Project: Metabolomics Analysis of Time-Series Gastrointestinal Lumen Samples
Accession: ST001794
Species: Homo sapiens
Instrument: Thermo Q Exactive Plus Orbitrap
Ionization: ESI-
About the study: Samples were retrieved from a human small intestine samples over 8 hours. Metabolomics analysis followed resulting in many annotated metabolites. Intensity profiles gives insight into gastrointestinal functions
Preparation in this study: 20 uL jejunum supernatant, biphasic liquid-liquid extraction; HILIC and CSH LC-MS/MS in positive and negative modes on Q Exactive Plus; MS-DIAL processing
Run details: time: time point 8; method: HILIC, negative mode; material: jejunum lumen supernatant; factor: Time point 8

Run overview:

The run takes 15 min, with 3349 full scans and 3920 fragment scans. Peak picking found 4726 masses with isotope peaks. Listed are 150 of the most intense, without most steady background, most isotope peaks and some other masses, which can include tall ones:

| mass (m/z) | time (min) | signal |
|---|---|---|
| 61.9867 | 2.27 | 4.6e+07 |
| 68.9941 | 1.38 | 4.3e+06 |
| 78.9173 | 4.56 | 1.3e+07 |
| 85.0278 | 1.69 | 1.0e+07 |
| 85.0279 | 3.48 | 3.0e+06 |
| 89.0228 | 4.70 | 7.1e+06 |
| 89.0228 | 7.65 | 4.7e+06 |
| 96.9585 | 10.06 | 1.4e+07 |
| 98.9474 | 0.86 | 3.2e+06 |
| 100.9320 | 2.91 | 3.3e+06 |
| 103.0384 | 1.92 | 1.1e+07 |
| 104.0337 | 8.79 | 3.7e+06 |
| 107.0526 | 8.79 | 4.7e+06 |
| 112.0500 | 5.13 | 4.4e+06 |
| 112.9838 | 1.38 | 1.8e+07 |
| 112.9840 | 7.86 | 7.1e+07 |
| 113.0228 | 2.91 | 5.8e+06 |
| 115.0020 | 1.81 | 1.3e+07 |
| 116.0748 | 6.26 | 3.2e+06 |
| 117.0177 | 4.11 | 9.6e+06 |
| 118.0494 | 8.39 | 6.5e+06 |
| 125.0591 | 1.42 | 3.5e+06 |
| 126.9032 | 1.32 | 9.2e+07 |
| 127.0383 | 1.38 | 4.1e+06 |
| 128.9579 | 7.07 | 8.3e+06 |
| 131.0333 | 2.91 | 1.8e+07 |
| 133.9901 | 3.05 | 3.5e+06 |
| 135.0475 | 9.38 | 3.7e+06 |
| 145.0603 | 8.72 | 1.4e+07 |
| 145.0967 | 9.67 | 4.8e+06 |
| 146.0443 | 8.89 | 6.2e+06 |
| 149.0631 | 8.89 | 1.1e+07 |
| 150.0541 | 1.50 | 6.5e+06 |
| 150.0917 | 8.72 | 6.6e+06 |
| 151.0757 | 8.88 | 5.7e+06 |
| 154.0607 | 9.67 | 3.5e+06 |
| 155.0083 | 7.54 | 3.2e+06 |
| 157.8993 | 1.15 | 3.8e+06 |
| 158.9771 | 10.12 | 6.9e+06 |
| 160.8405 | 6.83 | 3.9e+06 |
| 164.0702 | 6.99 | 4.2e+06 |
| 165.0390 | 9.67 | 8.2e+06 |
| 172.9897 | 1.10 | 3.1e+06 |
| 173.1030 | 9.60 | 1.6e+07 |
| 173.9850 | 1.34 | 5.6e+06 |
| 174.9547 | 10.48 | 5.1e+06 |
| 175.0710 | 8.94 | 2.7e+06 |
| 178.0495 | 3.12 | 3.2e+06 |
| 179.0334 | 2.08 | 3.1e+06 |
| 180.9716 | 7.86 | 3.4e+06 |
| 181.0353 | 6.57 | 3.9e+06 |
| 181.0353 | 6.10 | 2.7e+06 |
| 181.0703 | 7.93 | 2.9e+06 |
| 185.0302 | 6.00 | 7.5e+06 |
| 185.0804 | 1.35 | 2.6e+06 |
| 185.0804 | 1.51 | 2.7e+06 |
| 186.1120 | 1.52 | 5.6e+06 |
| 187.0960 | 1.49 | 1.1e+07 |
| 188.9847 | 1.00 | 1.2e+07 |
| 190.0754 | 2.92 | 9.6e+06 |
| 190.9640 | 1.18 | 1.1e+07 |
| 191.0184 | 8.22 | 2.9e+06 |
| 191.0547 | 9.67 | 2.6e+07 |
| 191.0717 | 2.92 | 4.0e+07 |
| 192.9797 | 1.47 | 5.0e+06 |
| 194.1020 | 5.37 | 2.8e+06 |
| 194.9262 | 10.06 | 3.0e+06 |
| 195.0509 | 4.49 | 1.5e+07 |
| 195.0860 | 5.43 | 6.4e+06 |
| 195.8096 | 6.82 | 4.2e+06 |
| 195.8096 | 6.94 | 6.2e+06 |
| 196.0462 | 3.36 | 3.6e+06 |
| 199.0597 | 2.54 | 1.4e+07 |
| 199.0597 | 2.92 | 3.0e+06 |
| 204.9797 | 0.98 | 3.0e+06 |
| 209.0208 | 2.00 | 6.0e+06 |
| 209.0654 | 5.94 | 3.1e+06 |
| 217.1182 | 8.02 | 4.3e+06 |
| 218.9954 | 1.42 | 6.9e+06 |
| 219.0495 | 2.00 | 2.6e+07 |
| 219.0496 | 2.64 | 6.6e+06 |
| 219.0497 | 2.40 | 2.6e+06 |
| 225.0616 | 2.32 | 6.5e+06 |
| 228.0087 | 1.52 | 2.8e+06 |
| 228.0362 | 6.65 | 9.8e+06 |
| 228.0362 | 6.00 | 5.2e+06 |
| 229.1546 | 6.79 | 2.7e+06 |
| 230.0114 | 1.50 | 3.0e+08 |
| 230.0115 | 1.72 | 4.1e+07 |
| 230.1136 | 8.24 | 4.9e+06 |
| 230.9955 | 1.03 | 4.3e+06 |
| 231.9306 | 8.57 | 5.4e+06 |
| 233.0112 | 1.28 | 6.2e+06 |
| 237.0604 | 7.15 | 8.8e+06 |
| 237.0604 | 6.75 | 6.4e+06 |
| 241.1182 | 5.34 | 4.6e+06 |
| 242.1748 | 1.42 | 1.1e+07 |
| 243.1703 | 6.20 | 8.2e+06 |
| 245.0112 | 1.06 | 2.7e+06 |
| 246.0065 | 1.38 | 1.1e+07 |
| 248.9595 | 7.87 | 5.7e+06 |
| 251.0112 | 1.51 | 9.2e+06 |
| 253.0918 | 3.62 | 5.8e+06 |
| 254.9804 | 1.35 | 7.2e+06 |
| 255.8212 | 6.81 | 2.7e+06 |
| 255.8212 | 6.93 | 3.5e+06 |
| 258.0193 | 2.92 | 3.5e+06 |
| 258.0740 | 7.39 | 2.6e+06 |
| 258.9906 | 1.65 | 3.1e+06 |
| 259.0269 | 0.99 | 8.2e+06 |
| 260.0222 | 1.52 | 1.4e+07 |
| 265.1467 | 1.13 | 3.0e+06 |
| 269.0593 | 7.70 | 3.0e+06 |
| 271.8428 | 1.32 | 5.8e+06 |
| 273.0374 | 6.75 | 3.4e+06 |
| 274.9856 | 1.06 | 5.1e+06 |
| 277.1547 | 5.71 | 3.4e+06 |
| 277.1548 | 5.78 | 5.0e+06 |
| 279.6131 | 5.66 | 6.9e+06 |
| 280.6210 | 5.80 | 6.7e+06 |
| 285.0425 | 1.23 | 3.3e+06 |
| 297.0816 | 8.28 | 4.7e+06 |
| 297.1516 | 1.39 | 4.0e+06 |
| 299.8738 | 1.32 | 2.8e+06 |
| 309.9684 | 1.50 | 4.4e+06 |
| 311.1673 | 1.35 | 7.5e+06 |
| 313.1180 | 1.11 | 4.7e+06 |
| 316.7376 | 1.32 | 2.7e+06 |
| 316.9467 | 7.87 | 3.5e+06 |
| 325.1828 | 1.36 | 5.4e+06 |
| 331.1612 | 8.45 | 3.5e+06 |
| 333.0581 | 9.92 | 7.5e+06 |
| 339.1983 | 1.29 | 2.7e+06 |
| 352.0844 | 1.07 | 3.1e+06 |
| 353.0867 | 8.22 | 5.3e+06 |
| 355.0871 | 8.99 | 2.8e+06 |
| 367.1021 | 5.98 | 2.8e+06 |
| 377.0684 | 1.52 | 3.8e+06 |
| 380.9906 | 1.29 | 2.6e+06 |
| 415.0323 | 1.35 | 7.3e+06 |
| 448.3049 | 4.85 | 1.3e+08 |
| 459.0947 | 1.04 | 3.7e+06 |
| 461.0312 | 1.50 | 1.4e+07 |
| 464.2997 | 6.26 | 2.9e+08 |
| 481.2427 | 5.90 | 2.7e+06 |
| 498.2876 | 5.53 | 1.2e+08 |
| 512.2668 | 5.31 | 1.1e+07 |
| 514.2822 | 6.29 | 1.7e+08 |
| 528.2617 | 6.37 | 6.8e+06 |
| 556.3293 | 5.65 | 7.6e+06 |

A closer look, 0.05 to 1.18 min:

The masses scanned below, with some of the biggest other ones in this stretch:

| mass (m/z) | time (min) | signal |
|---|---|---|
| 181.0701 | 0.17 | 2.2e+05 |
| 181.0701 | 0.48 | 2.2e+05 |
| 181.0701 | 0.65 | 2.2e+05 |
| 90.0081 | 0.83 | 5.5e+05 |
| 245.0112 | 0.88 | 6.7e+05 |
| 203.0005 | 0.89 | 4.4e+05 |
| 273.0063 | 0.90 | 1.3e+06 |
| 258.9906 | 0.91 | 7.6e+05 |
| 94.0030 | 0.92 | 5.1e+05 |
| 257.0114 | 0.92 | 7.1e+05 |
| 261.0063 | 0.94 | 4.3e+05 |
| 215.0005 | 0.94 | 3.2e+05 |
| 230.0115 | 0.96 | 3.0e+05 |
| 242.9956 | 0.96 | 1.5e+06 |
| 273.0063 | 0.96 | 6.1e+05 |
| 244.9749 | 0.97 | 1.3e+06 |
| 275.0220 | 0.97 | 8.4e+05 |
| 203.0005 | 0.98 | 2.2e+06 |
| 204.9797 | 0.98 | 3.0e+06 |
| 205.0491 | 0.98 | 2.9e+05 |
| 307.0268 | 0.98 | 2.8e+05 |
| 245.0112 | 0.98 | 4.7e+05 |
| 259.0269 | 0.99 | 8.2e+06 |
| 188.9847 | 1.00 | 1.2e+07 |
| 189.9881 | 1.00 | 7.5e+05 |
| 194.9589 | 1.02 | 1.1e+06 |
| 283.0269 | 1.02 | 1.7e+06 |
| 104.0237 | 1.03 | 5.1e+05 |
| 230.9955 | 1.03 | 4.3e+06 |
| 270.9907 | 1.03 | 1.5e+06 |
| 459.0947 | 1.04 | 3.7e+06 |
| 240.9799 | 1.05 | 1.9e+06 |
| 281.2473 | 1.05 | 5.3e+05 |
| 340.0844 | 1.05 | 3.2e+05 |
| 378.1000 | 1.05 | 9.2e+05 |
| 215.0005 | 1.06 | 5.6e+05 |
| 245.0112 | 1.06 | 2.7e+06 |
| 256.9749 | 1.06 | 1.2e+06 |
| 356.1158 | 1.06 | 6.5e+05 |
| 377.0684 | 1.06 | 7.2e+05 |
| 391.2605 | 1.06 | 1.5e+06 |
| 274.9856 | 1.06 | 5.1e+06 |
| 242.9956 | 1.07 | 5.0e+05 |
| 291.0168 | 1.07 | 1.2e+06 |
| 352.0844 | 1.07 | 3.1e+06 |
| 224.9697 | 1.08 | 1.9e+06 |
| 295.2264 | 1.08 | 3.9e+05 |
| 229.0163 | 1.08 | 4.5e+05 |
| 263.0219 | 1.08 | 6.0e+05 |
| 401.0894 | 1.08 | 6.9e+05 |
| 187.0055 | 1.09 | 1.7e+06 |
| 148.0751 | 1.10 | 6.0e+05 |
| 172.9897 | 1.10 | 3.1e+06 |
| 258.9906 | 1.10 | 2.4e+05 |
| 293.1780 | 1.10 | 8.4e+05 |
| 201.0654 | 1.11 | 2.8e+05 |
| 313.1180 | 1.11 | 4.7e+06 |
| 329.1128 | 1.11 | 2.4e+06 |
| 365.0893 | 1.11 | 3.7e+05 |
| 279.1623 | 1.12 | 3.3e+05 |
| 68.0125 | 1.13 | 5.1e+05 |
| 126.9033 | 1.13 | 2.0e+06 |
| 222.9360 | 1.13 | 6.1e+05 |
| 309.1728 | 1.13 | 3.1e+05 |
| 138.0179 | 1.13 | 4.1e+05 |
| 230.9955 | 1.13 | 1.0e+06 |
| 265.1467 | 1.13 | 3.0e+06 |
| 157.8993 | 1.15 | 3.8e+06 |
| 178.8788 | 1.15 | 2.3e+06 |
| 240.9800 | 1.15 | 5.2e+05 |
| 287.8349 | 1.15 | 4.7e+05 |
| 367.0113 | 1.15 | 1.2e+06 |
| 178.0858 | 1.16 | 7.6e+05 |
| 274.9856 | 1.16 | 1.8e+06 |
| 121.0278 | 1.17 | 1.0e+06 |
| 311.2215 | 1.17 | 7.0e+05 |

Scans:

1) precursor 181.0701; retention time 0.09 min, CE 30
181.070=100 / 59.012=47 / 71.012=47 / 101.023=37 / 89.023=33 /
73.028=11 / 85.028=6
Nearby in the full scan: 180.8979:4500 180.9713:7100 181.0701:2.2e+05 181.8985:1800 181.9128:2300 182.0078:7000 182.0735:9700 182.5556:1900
C6H14O6, [M-H]-: Mannitol or an isomer (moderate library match). C(O)C(O)C(O)C(O)C(O)CO. Belongs to Organooxygen compounds.
Peak assignments: m/z 181.070 C6H13O6- (precursor); m/z 101.023 C4H5O3-; m/z 89.023 C3H5O3- (loss of C3H8O3); m/z 85.028 C4H5O2-; m/z 73.028 C3H5O2- (loss of C3H8O4); m/z 71.012 C3H3O2-; m/z 59.012 C2H3O2- (loss of C4H10O4)

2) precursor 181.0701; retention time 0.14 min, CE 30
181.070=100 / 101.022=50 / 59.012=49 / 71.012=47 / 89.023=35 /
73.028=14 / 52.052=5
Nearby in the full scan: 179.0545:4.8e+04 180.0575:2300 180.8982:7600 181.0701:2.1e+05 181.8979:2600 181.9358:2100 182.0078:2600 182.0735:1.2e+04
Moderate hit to Mannitol, OCC(O)C(O)C(O)C(O)CO; C6H14O6 as [M-H]-. The formula is firmer than the structure. Regioisomers cannot be ruled out by MS2.
Peak assignments: m/z 181.070 C6H13O6- (precursor); m/z 101.022 C4H5O3-; m/z 89.023 C3H5O3- (loss of C3H8O3); m/z 73.028 C3H5O2- (loss of C3H8O4); m/z 71.012 C3H3O2-; m/z 59.012 C2H3O2- (loss of C4H10O4)

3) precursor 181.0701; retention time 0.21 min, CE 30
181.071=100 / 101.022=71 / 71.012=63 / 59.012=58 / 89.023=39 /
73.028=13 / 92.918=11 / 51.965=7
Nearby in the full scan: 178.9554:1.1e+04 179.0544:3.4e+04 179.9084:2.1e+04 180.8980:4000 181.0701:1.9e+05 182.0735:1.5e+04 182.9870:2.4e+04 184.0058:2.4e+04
[M-H]- of C6H14O6. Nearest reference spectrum Mannitol, OCC(O)C(O)C(O)C(O)CO; the fit is partial, so an isomer is as likely. Isomers are not excluded.
Peak assignments: m/z 181.071 C6H13O6- (precursor); m/z 101.022 C4H5O3-; m/z 89.023 C3H5O3- (loss of C3H8O3); m/z 73.028 C3H5O2- (loss of C3H8O4); m/z 71.012 C3H3O2-; m/z 59.012 C2H3O2- (loss of C4H10O4)

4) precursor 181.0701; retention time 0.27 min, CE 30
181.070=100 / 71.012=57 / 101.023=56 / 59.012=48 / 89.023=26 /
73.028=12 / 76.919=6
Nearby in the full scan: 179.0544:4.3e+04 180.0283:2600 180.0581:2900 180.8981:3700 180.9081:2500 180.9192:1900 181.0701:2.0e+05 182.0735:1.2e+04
Formula C6H14O6, ion [M-H]-. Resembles Mannitol (OCC(O)C(O)C(O)C(O)CO) but not peak for peak; possibly an isomer.
Peak assignments: m/z 181.070 C6H13O6- (precursor); m/z 101.023 C4H5O3-; m/z 89.023 C3H5O3- (loss of C3H8O3); m/z 73.028 C3H5O2- (loss of C3H8O4); m/z 71.012 C3H3O2-; m/z 59.012 C2H3O2- (loss of C4H10O4)

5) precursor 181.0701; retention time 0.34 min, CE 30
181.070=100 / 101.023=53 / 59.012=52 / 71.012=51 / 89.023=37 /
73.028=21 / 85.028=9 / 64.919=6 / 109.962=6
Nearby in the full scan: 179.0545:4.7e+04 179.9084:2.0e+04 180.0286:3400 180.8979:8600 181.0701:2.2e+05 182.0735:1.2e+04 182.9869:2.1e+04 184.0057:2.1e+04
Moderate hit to Mannitol, OCC(O)C(O)C(O)C(O)CO; C6H14O6 as [M-H]-. The formula is firmer than the structure. Compound class: Organic oxygen compounds / Organooxygen compounds.
Peak assignments: m/z 181.070 C6H13O6- (precursor); m/z 101.023 C4H5O3-; m/z 89.023 C3H5O3- (loss of C3H8O3); m/z 73.028 C3H5O2- (loss of C3H8O4); m/z 71.012 C3H3O2-; m/z 59.012 C2H3O2- (loss of C4H10O4)

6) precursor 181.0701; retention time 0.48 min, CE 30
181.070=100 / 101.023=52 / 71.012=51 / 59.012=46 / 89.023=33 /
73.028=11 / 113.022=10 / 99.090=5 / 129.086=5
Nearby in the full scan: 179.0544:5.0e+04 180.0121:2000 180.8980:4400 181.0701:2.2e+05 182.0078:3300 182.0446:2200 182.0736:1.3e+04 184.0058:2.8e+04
Tentative: Mannitol (C6H14O6, [M-H]-), OCC(O)C(O)C(O)C(O)CO, or a close isomer.
Peak assignments: m/z 181.070 C6H13O6- (precursor); m/z 101.023 C4H5O3-; m/z 89.023 C3H5O3- (loss of C3H8O3); m/z 73.028 C3H5O2- (loss of C3H8O4); m/z 71.012 C3H3O2-; m/z 59.012 C2H3O2- (loss of C4H10O4)

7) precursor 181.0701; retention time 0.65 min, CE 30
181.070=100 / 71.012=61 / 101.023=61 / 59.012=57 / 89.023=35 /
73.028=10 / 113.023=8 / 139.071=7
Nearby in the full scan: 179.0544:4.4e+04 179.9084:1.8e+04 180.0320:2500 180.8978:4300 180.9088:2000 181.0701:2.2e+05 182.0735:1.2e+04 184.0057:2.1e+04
[M-H]- of C6H14O6. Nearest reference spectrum Mannitol, OCC(O)C(O)C(O)C(O)CO; the fit is partial, so an isomer is as likely.
Peak assignments: m/z 181.070 C6H13O6- (precursor); m/z 101.023 C4H5O3-; m/z 89.023 C3H5O3- (loss of C3H8O3); m/z 73.028 C3H5O2- (loss of C3H8O4); m/z 71.012 C3H3O2-; m/z 59.012 C2H3O2- (loss of C4H10O4)

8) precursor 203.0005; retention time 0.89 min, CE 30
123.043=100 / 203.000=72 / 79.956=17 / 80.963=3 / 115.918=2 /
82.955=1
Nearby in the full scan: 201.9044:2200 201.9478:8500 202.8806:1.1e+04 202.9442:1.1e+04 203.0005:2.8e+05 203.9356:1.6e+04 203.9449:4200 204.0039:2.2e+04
Ion C7H7O5S-, likely [M-H]- of C7H8O5S; structure open. Confidence 1.00. Likely class: Organic sulfuric acids and derivatives.
Peak assignments: m/z 203.000 C7H7O5S- (precursor); m/z 123.043 C7H7O2- (loss of SO3)

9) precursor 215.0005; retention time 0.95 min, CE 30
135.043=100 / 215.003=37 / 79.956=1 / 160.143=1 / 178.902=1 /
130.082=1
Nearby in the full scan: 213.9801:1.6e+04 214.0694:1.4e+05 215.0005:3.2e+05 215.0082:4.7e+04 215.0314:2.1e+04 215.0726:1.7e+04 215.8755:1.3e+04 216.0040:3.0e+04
Ion C8H7O5S-, likely [M-H]- of C8H8O5S; structure open. Confidence 0.87.
Peak assignments: m/z 135.043 C8H7O2- (loss of SO3)
Candidates for C8H8O5S [M-H]-, with the chance of each: 4-acetylphenyl hydrogen sulfate, CC(=O)c1ccc(OS(=O)(=O)O)cc1: 23%; 2,3-dihydro-1-benzofuran-4-yl hydrogen sulfate, O=S(=O)(O)Oc1cccc2c1CCO2: 10%; 3-acetylphenol sulfate, CC(=O)c1cccc(OS(=O)(=O)O)c1: 8%; none of these: 59%

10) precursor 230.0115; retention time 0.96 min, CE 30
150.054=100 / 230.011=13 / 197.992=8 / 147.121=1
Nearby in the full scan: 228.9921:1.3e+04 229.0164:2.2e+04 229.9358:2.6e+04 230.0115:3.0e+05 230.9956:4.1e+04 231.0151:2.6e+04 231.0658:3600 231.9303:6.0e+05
Ion C8H8NO5S-, likely [M-H]- of C8H9NO5S; structure open. Confidence 0.85.
Peak assignments: m/z 230.011 C8H8NO5S- (precursor); m/z 150.054 C8H8NO2- (loss of SO3)
Candidates for C8H9NO5S [M-H]-, with the chance of each: Paracetamol sulfate, CC(=O)Nc1ccc(OS(=O)(=O)O)cc1: 34%; none of these: 66%

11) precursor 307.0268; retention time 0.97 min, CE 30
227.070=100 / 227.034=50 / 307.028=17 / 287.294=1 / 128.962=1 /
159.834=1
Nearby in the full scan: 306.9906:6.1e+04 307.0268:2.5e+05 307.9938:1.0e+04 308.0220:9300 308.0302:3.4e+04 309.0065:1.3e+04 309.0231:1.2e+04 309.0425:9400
Ion C14H11O6S-, likely [M-H]- of C14H12O6S; structure open. Confidence 0.77.
Peak assignments: m/z 307.028 C14H11O6S- (precursor); m/z 227.070 C14H11O3- (loss of SO3); m/z 227.034 C13H7O4- (loss of CH4O2S)
Candidates for C14H12O6S [M-H]-, with the chance of each: Resveratrol 3-sulfate, O=S(=O)(O)Oc1cc(O)cc(C=Cc2ccc(O)cc2)c1: 33%; Resveratrol 4'-sulfate, O=S(=O)(O)Oc1ccc(C=Cc2cc(O)cc(O)c2)cc1: 3%; none of these: 64%

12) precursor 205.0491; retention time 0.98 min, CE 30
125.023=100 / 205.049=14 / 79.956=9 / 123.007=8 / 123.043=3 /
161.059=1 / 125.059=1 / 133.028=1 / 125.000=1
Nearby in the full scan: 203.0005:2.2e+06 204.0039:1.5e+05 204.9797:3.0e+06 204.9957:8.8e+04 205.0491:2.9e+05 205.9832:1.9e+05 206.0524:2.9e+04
Ion C11H9O4-, likely [M-H]- of C11H10O4; structure open. Confidence 0.72. The spectrum may be mixed.
Peak assignments: m/z 205.049 C11H9O4- (precursor); m/z 125.023 C6H5O3- (loss of C5H4O)

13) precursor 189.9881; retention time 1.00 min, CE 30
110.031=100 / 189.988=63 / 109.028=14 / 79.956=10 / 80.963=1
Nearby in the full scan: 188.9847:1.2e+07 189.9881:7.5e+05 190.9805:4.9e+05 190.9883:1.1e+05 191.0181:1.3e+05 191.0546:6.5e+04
Ion formula C6H5O5S-; adduct and structure open. The selected precursor is its M+1 isotope peak.

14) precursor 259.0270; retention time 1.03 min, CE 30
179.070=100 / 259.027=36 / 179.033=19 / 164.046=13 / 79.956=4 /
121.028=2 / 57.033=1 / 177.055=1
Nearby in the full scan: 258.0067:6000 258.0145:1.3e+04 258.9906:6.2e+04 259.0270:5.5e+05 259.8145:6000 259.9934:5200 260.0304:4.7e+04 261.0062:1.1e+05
Ion C10H11O6S-, likely [M-H]- of C10H12O6S; structure open. Confidence 0.99. Likely class: Organic sulfuric acids and derivatives.
Peak assignments: m/z 259.027 C10H11O6S- (precursor); m/z 179.070 C10H11O3- (loss of SO3); m/z 179.033 C9H7O4- (loss of CH4O2S)
Candidates for C10H12O6S [M-H]-, with the chance of each: CC(=O)CCc1ccc(O)c(OS(=O)(=O)O)c1 (in silico): 13%; CC(=O)CCc1ccc(OS(=O)(=O)O)c(O)c1 (in silico): 10%; none of these: 77%

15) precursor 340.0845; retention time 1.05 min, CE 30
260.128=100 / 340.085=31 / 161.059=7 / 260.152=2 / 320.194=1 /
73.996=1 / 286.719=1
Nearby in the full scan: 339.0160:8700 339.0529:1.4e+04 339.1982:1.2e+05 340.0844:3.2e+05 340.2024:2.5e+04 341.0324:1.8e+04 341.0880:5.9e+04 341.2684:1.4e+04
Best ion formula, uncertain: C15H18NO6S-. Confidence 0.86.
Peak assignments: m/z 340.085 C15H18NO6S- (precursor); m/z 260.128 C15H18NO3- (loss of SO3); m/z 161.059 C10H9O2- (loss of C5H9NO4S)

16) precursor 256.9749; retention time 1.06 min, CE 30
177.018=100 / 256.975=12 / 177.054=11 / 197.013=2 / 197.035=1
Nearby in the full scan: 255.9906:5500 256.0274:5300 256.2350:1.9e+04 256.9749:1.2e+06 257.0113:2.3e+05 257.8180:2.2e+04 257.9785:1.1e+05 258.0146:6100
Ion C9H5O7S-, likely [M-H]- of C9H6O7S; structure open. Confidence 0.82.
Peak assignments: m/z 256.975 C9H5O7S- (precursor); m/z 177.018 C9H5O4- (loss of SO3)
Candidates for C9H6O7S [M-H]-, with the chance of each: (7-hydroxy-2-oxochromen-6-yl) hydrogen sulfate, O=c1ccc2cc(OS(=O)(=O)O)c(O)cc2o1: 35%; (6-hydroxy-2-oxochromen-7-yl) hydrogen sulfate, O=c1ccc2cc(O)c(OS(=O)(=O)O)cc2o1 (in silico): 3%; none of these: 62%

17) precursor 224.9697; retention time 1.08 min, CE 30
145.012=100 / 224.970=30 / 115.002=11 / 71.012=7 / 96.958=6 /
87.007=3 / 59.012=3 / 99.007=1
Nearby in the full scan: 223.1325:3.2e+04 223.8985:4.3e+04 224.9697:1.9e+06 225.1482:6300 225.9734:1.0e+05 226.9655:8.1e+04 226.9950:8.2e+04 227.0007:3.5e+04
Ion C5H5O8S-, likely [M-H]- of C5H6O8S; structure open. Confidence 0.84.
Peak assignments: m/z 224.970 C5H5O8S- (precursor); m/z 145.012 C5H5O5- (loss of SO3); m/z 115.002 C4H3O4- (loss of CH2O4S); m/z 96.958 HO4S- (loss of C5H4O4); m/z 71.012 C3H3O2- (loss of C2H2O6S)
Candidates for C5H6O8S [M-H]-, with the chance of each: O=C1OC(CO)C(O)=C1OS(=O)(=O)O (in silico): 11%; O=C1OC(CO)C(OS(=O)(=O)O)=C1O (in silico): 6%; none of these: 83%

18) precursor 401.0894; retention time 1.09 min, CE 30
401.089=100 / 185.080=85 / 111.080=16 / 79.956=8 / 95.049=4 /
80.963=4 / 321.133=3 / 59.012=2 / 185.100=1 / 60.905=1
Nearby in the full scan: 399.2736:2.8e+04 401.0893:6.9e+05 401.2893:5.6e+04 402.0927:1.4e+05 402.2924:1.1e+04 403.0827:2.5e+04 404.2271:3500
Ranked ion formulas (unconfirmed): C17H21O9S-, score 0.82. Top candidate: [M-H]- of C17H22O9S. Under C17H21O9S-: assigned product ions: 321.133 C17H21O6-, 185.080 C9H13O4-, 111.080 C7H11O-, 95.049 C6H7O-, 80.963 HO3S-. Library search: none.

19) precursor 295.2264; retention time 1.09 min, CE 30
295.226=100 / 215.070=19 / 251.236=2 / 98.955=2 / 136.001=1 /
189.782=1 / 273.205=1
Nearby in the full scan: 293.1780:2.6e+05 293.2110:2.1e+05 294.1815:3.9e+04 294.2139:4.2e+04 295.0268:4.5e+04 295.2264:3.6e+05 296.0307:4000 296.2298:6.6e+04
Best ion formula, uncertain: C18H31O3-.

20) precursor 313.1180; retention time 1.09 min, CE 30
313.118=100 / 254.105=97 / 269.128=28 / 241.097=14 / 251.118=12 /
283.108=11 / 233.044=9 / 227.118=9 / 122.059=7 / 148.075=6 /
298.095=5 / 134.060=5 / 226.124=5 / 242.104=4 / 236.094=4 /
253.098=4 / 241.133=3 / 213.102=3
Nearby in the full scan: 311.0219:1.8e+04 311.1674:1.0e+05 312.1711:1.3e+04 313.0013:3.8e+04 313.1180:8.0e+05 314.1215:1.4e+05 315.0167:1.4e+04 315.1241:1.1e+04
Best ion formula, uncertain: C17H17N2O4-. A better scan would help confirm this. Confidence 0.89.
Peak assignments: m/z 313.118 C17H17N2O4- (precursor); m/z 283.108 C16H15N2O3- (loss of CH2O); m/z 269.128 C16H17N2O2- (loss of CO2); m/z 253.098 C15H13N2O2- (loss of C2H4O2); m/z 251.118 C16H15N2O- (loss of CH2O3); m/z 241.097 C14H13N2O2- (loss of C3H4O2); m/z 227.118 C14H15N2O- (loss of C3H2O3); m/z 148.075 C9H10NO- (loss of C8H7NO3); m/z 134.060 C8H8NO- (loss of C9H9NO3); m/z 122.059 C7H8NO- (loss of C10H9NO3)
Candidates for C17H18N2O4 [M-H]-, with the chance of each: COc1ccc2[nH]c3c(c2c1)CCN1C(=O)CC(C(=O)O)C31C (in silico): 6%; C=CC1=C(C)C(=Cc2[nH]c(C=O)c(CCC(=O)O)c2C)NC1=O: 4%; CCC1=C(C)C(=O)n2c1cc1c(C)c(CC(=O)O)c(C)n1c2=O: 3%; none of these: 87%

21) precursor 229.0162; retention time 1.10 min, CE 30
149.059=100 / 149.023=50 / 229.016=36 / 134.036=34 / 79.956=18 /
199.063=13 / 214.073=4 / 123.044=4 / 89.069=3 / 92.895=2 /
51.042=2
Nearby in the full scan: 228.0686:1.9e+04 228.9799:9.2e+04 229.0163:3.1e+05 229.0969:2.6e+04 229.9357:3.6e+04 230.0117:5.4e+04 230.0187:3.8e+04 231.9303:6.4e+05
Ion C9H9O5S-, likely [M-H]- of C9H10O5S; structure open. Confidence 0.98. Likely class: Organic sulfuric acids and derivatives.
Peak assignments: m/z 229.016 C9H9O5S- (precursor); m/z 149.059 C9H9O2- (loss of SO3); m/z 149.023 C8H5O3- (loss of CH4O2S)
Candidates for C9H10O5S [M-H]-, with the chance of each: 4-vinylguaiacol sulfate, C=Cc1ccc(OS(=O)(=O)O)c(OC)c1: 49%; none of these: 51%

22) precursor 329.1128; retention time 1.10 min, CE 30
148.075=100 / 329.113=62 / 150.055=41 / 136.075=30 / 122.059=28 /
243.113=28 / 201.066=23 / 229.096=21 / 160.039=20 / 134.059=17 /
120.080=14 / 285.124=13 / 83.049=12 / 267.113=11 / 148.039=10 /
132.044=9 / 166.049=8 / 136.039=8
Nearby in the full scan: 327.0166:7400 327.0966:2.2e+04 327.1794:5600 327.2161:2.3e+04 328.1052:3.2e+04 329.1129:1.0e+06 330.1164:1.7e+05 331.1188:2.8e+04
Best ion formula, uncertain: C17H17N2O5-. Confidence 0.74.
Peak assignments: m/z 329.113 C17H17N2O5- (precursor); m/z 285.124 C16H17N2O3- (loss of CO2); m/z 267.113 C16H15N2O2- (loss of CH2O3); m/z 243.113 C14H15N2O2- (loss of C3H2O3); m/z 229.096 C13H13N2O2- (loss of C4H4O3); m/z 201.066 C11H9N2O2- (loss of C6H8O3); m/z 166.049 C8H8NO3- (loss of C9H9NO2); m/z 160.039 C9H6NO2- (loss of C8H11NO3); m/z 150.055 C8H8NO2- (loss of C9H9NO3); m/z 148.075 C9H10NO- (loss of C8H7NO4); m/z 148.039 C8H6NO2- (loss of C9H11NO3); m/z 136.075 C8H10NO- (loss of C9H7NO4); m/z 136.039 C7H6NO2- (loss of C10H11NO3); m/z 134.059 C8H8NO- (loss of C9H9NO4); m/z 132.044 C8H6NO- (loss of C9H11NO4); m/z 122.059 C7H8NO-; m/z 120.080 C8H10N-; m/z 83.049 C5H7O-

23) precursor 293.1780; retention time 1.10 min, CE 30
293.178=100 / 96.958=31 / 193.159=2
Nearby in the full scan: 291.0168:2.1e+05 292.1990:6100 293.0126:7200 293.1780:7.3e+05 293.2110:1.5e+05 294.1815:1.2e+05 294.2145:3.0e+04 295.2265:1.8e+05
Tentatively Myristyl sulfate, CCCCCCCCCCCCCCOS(=O)(=O)O or a related isomer (C14H30O4S, [M-H]-). Confidence 0.58.
Peak assignments: m/z 293.178 C14H29O4S- (precursor); m/z 193.159 C13H21O-; m/z 96.958 HO4S- (loss of C14H28)

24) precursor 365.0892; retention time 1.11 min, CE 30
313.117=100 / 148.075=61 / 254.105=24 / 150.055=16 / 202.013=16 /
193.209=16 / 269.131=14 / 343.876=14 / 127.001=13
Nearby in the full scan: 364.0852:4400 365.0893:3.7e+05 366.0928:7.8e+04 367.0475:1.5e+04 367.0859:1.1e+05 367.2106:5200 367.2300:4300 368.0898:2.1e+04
Best ion formula, uncertain: C17H18ClN2O5-. Another ion of the same compound would help confirm this. Confidence 0.72.
Peak assignments: m/z 313.117 C17H17N2O4- (loss of HClO); m/z 150.055 C8H8NO2-; m/z 148.075 C9H10NO-; m/z 127.001 C5H3O4-

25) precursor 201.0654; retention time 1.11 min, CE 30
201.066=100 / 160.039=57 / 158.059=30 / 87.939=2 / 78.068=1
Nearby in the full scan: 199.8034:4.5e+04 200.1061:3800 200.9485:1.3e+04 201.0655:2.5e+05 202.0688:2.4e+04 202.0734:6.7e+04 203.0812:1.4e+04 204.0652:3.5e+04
Elutes with scan 22, which has this ion among its fragments, so it may be a piece formed before the scan. Without that clue: Ion C11H9N2O2-, likely [M-H]- of C11H10N2O2; structure open. Confidence 0.71.
Peak assignments: m/z 201.066 C11H9N2O2- (precursor); m/z 160.039 C9H6NO2- (loss of C2H3N); m/z 158.059 C10H8NO- (loss of HNCO)

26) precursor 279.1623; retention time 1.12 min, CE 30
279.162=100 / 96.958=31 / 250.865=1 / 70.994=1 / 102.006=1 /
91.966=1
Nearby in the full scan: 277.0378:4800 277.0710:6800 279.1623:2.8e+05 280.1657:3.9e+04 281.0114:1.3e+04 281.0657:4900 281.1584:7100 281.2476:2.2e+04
Ion C13H27O4S-, likely [M-H]- of C13H28O4S; structure open. Confidence 0.74. Likely class: Organic sulfuric acids and derivatives.
Peak assignments: m/z 279.162 C13H27O4S- (precursor); m/z 96.958 HO4S- (loss of C13H26)
Candidates for C13H28O4S [M-H]-, with the chance of each: tridecyl hydrogen sulfate, CCCCCCCCCCCCCOS(=O)(=O)O: 27%; 10-methyldodecyl hydrogen sulfate, CCC(C)CCCCCCCCCOS(=O)(=O)O: 7%; 7-methyldodecyl hydrogen sulfate, CCCCCC(C)CCCCCCOS(=O)(=O)O: 5%; 11-methyldodecyl hydrogen sulfate, CC(C)CCCCCCCCCCOS(=O)(=O)O: 5%; 4-methyldodecyl hydrogen sulfate, CCCCCCCCC(C)CCCOS(=O)(=O)O: 5%; none of these: 51%

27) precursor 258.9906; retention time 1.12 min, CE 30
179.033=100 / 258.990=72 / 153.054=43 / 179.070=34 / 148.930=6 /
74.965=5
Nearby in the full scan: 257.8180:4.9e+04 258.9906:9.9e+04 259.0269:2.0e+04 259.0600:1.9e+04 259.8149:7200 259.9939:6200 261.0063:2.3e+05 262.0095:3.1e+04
Ion C9H7O7S-, likely [M-H]- of C9H8O7S; structure open. Confidence 0.99.
Peak assignments: m/z 258.990 C9H7O7S- (precursor); m/z 179.033 C9H7O4- (loss of SO3)

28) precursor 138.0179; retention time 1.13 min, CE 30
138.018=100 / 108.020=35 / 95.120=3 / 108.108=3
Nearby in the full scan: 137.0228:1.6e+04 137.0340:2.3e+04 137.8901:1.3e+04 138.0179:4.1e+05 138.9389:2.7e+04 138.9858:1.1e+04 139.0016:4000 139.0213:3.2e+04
Best ion formula, uncertain: C6H4NO3-.

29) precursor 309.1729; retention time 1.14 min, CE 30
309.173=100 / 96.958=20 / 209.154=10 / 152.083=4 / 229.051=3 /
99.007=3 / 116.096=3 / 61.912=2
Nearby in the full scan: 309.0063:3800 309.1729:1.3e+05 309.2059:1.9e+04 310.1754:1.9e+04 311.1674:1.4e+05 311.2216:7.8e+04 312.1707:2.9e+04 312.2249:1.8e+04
Best ion formula, uncertain: C14H29O5S-. A better scan would help confirm this. Confidence 0.78.
Peak assignments: m/z 309.173 C14H29O5S- (precursor); m/z 209.154 C13H21O2-; m/z 99.007 C4H3O3-; m/z 96.958 HO4S-

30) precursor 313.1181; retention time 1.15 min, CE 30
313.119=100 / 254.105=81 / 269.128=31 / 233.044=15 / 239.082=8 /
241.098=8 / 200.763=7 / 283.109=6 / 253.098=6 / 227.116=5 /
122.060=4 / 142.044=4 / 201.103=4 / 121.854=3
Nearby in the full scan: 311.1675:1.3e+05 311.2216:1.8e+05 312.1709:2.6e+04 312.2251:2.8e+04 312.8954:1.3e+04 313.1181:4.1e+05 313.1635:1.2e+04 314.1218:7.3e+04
Ion formula C17H17N2O4-; adduct and structure open. Confidence 0.90.
Peak assignments: m/z 313.119 C17H17N2O4- (precursor); m/z 269.128 C16H17N2O2- (loss of CO2); m/z 253.098 C15H13N2O2- (loss of C2H4O2); m/z 241.098 C14H13N2O2- (loss of C3H4O2); m/z 239.082 C14H11N2O2- (loss of C3H6O2); m/z 227.116 C14H15N2O- (loss of C3H2O3); m/z 201.103 C12H13N2O- (loss of C5H4O3); m/z 122.060 C7H8NO- (loss of C10H9NO3)

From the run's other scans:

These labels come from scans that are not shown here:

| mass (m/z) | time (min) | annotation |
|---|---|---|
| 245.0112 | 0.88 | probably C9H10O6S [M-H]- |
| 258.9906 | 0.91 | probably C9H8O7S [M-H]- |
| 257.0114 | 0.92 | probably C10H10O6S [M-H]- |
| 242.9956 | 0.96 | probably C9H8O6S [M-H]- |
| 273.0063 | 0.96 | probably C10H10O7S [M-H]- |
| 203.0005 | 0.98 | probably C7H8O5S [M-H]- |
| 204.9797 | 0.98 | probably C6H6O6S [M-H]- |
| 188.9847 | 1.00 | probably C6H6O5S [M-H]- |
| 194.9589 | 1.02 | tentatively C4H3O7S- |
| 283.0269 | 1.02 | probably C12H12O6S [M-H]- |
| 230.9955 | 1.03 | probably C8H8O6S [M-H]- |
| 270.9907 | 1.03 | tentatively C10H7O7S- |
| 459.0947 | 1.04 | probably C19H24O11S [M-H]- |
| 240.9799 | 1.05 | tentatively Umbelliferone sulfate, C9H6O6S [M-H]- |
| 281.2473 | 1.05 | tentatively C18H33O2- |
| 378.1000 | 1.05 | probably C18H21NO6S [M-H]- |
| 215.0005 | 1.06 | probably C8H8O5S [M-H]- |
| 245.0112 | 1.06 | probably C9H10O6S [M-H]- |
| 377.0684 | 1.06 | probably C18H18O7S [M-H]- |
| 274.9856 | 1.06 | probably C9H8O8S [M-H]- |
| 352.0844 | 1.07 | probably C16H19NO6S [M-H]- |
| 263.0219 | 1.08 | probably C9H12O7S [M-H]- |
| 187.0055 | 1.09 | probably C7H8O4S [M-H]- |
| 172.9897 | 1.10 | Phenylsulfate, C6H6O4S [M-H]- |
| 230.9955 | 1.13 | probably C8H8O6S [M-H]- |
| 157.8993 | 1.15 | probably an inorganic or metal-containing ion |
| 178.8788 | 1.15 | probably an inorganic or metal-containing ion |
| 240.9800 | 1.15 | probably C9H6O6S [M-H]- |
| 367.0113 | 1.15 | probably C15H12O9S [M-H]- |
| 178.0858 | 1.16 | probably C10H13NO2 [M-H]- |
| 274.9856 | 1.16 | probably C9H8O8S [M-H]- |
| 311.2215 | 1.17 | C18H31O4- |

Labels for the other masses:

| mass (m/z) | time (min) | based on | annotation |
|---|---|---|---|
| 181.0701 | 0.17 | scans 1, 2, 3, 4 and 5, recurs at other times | tentatively Mannitol or an isomer, C6H14O6 [M-H]- (perhaps background, or a peak's tail) |
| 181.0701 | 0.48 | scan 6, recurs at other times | tentatively Mannitol or an isomer, C6H14O6 [M-H]- (perhaps background, or a peak's tail) |
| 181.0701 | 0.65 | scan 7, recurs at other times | tentatively Mannitol or an isomer, C6H14O6 [M-H]- (perhaps background, or a peak's tail) |
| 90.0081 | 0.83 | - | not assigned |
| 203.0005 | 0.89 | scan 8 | probably C7H8O5S [M-H]- |
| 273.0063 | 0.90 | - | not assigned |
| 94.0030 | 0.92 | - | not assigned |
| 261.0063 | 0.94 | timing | probably [M+HCOO]- of the molecule that gives 215.0005 (C8H8O5S) |
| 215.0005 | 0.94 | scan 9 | probably C8H8O5S [M-H]- |
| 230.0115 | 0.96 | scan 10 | probably C8H9NO5S [M-H]- |
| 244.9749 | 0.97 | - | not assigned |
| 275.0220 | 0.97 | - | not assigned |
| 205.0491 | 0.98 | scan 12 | probably C11H10O4 [M-H]- (the spectrum may be mixed) |
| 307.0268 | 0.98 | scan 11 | probably C14H12O6S [M-H]- |
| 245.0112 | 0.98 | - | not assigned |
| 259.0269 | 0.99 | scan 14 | probably C10H12O6S [M-H]- |
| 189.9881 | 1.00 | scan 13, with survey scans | probably an isotope peak of 188.9847 |
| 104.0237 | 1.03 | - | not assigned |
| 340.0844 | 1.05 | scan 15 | tentatively C15H18NO6S- |
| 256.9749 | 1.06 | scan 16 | probably C9H6O7S [M-H]- |
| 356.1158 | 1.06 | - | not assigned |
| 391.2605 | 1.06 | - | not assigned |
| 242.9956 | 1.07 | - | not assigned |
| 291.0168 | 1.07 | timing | probably [M+HCOO]- of the molecule that gives 245.0112 (C9H10O6S) |
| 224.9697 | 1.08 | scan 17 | probably C5H6O8S [M-H]- |
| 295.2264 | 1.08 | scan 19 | tentatively C18H31O3- |
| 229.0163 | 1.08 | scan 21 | probably C9H10O5S [M-H]- |
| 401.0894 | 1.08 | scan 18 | not assigned |
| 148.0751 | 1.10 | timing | probably an in-source fragment of the molecule that gives 329.1128 (tentatively C17H17N2O5-) |
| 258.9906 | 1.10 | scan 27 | probably C9H8O7S [M-H]- |
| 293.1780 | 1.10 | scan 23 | tentatively Myristyl sulfate or an isomer, C14H30O4S [M-H]-, usually a lab contaminant |
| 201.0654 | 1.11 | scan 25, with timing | C11H9N2O2-, probably an in-source fragment of the molecule that gives 329.1128 (tentatively C17H17N2O5-) |
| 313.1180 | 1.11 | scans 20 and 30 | tentatively C17H17N2O4- |
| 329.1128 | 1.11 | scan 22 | tentatively C17H17N2O5- |
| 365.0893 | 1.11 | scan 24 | tentatively C17H18ClN2O5- |
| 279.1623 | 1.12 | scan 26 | probably C13H28O4S [M-H]- |
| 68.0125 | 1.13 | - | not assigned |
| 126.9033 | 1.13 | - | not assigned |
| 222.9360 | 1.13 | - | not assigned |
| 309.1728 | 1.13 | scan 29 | tentatively C14H29O5S- |
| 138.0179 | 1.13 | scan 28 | tentatively C6H4NO3- |
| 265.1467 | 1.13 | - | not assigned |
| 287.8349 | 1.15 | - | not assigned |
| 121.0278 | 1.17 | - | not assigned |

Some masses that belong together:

- At 0.94 min, 2 masses probably come from one molecule, C8H8O5S: 215.0005 [M-H]- and 261.0063 [M+HCOO]-.
- At 1.06 min, 2 masses probably come from one molecule, C9H10O6S: 245.0112 [M-H]- and 291.0168 [M+HCOO]-.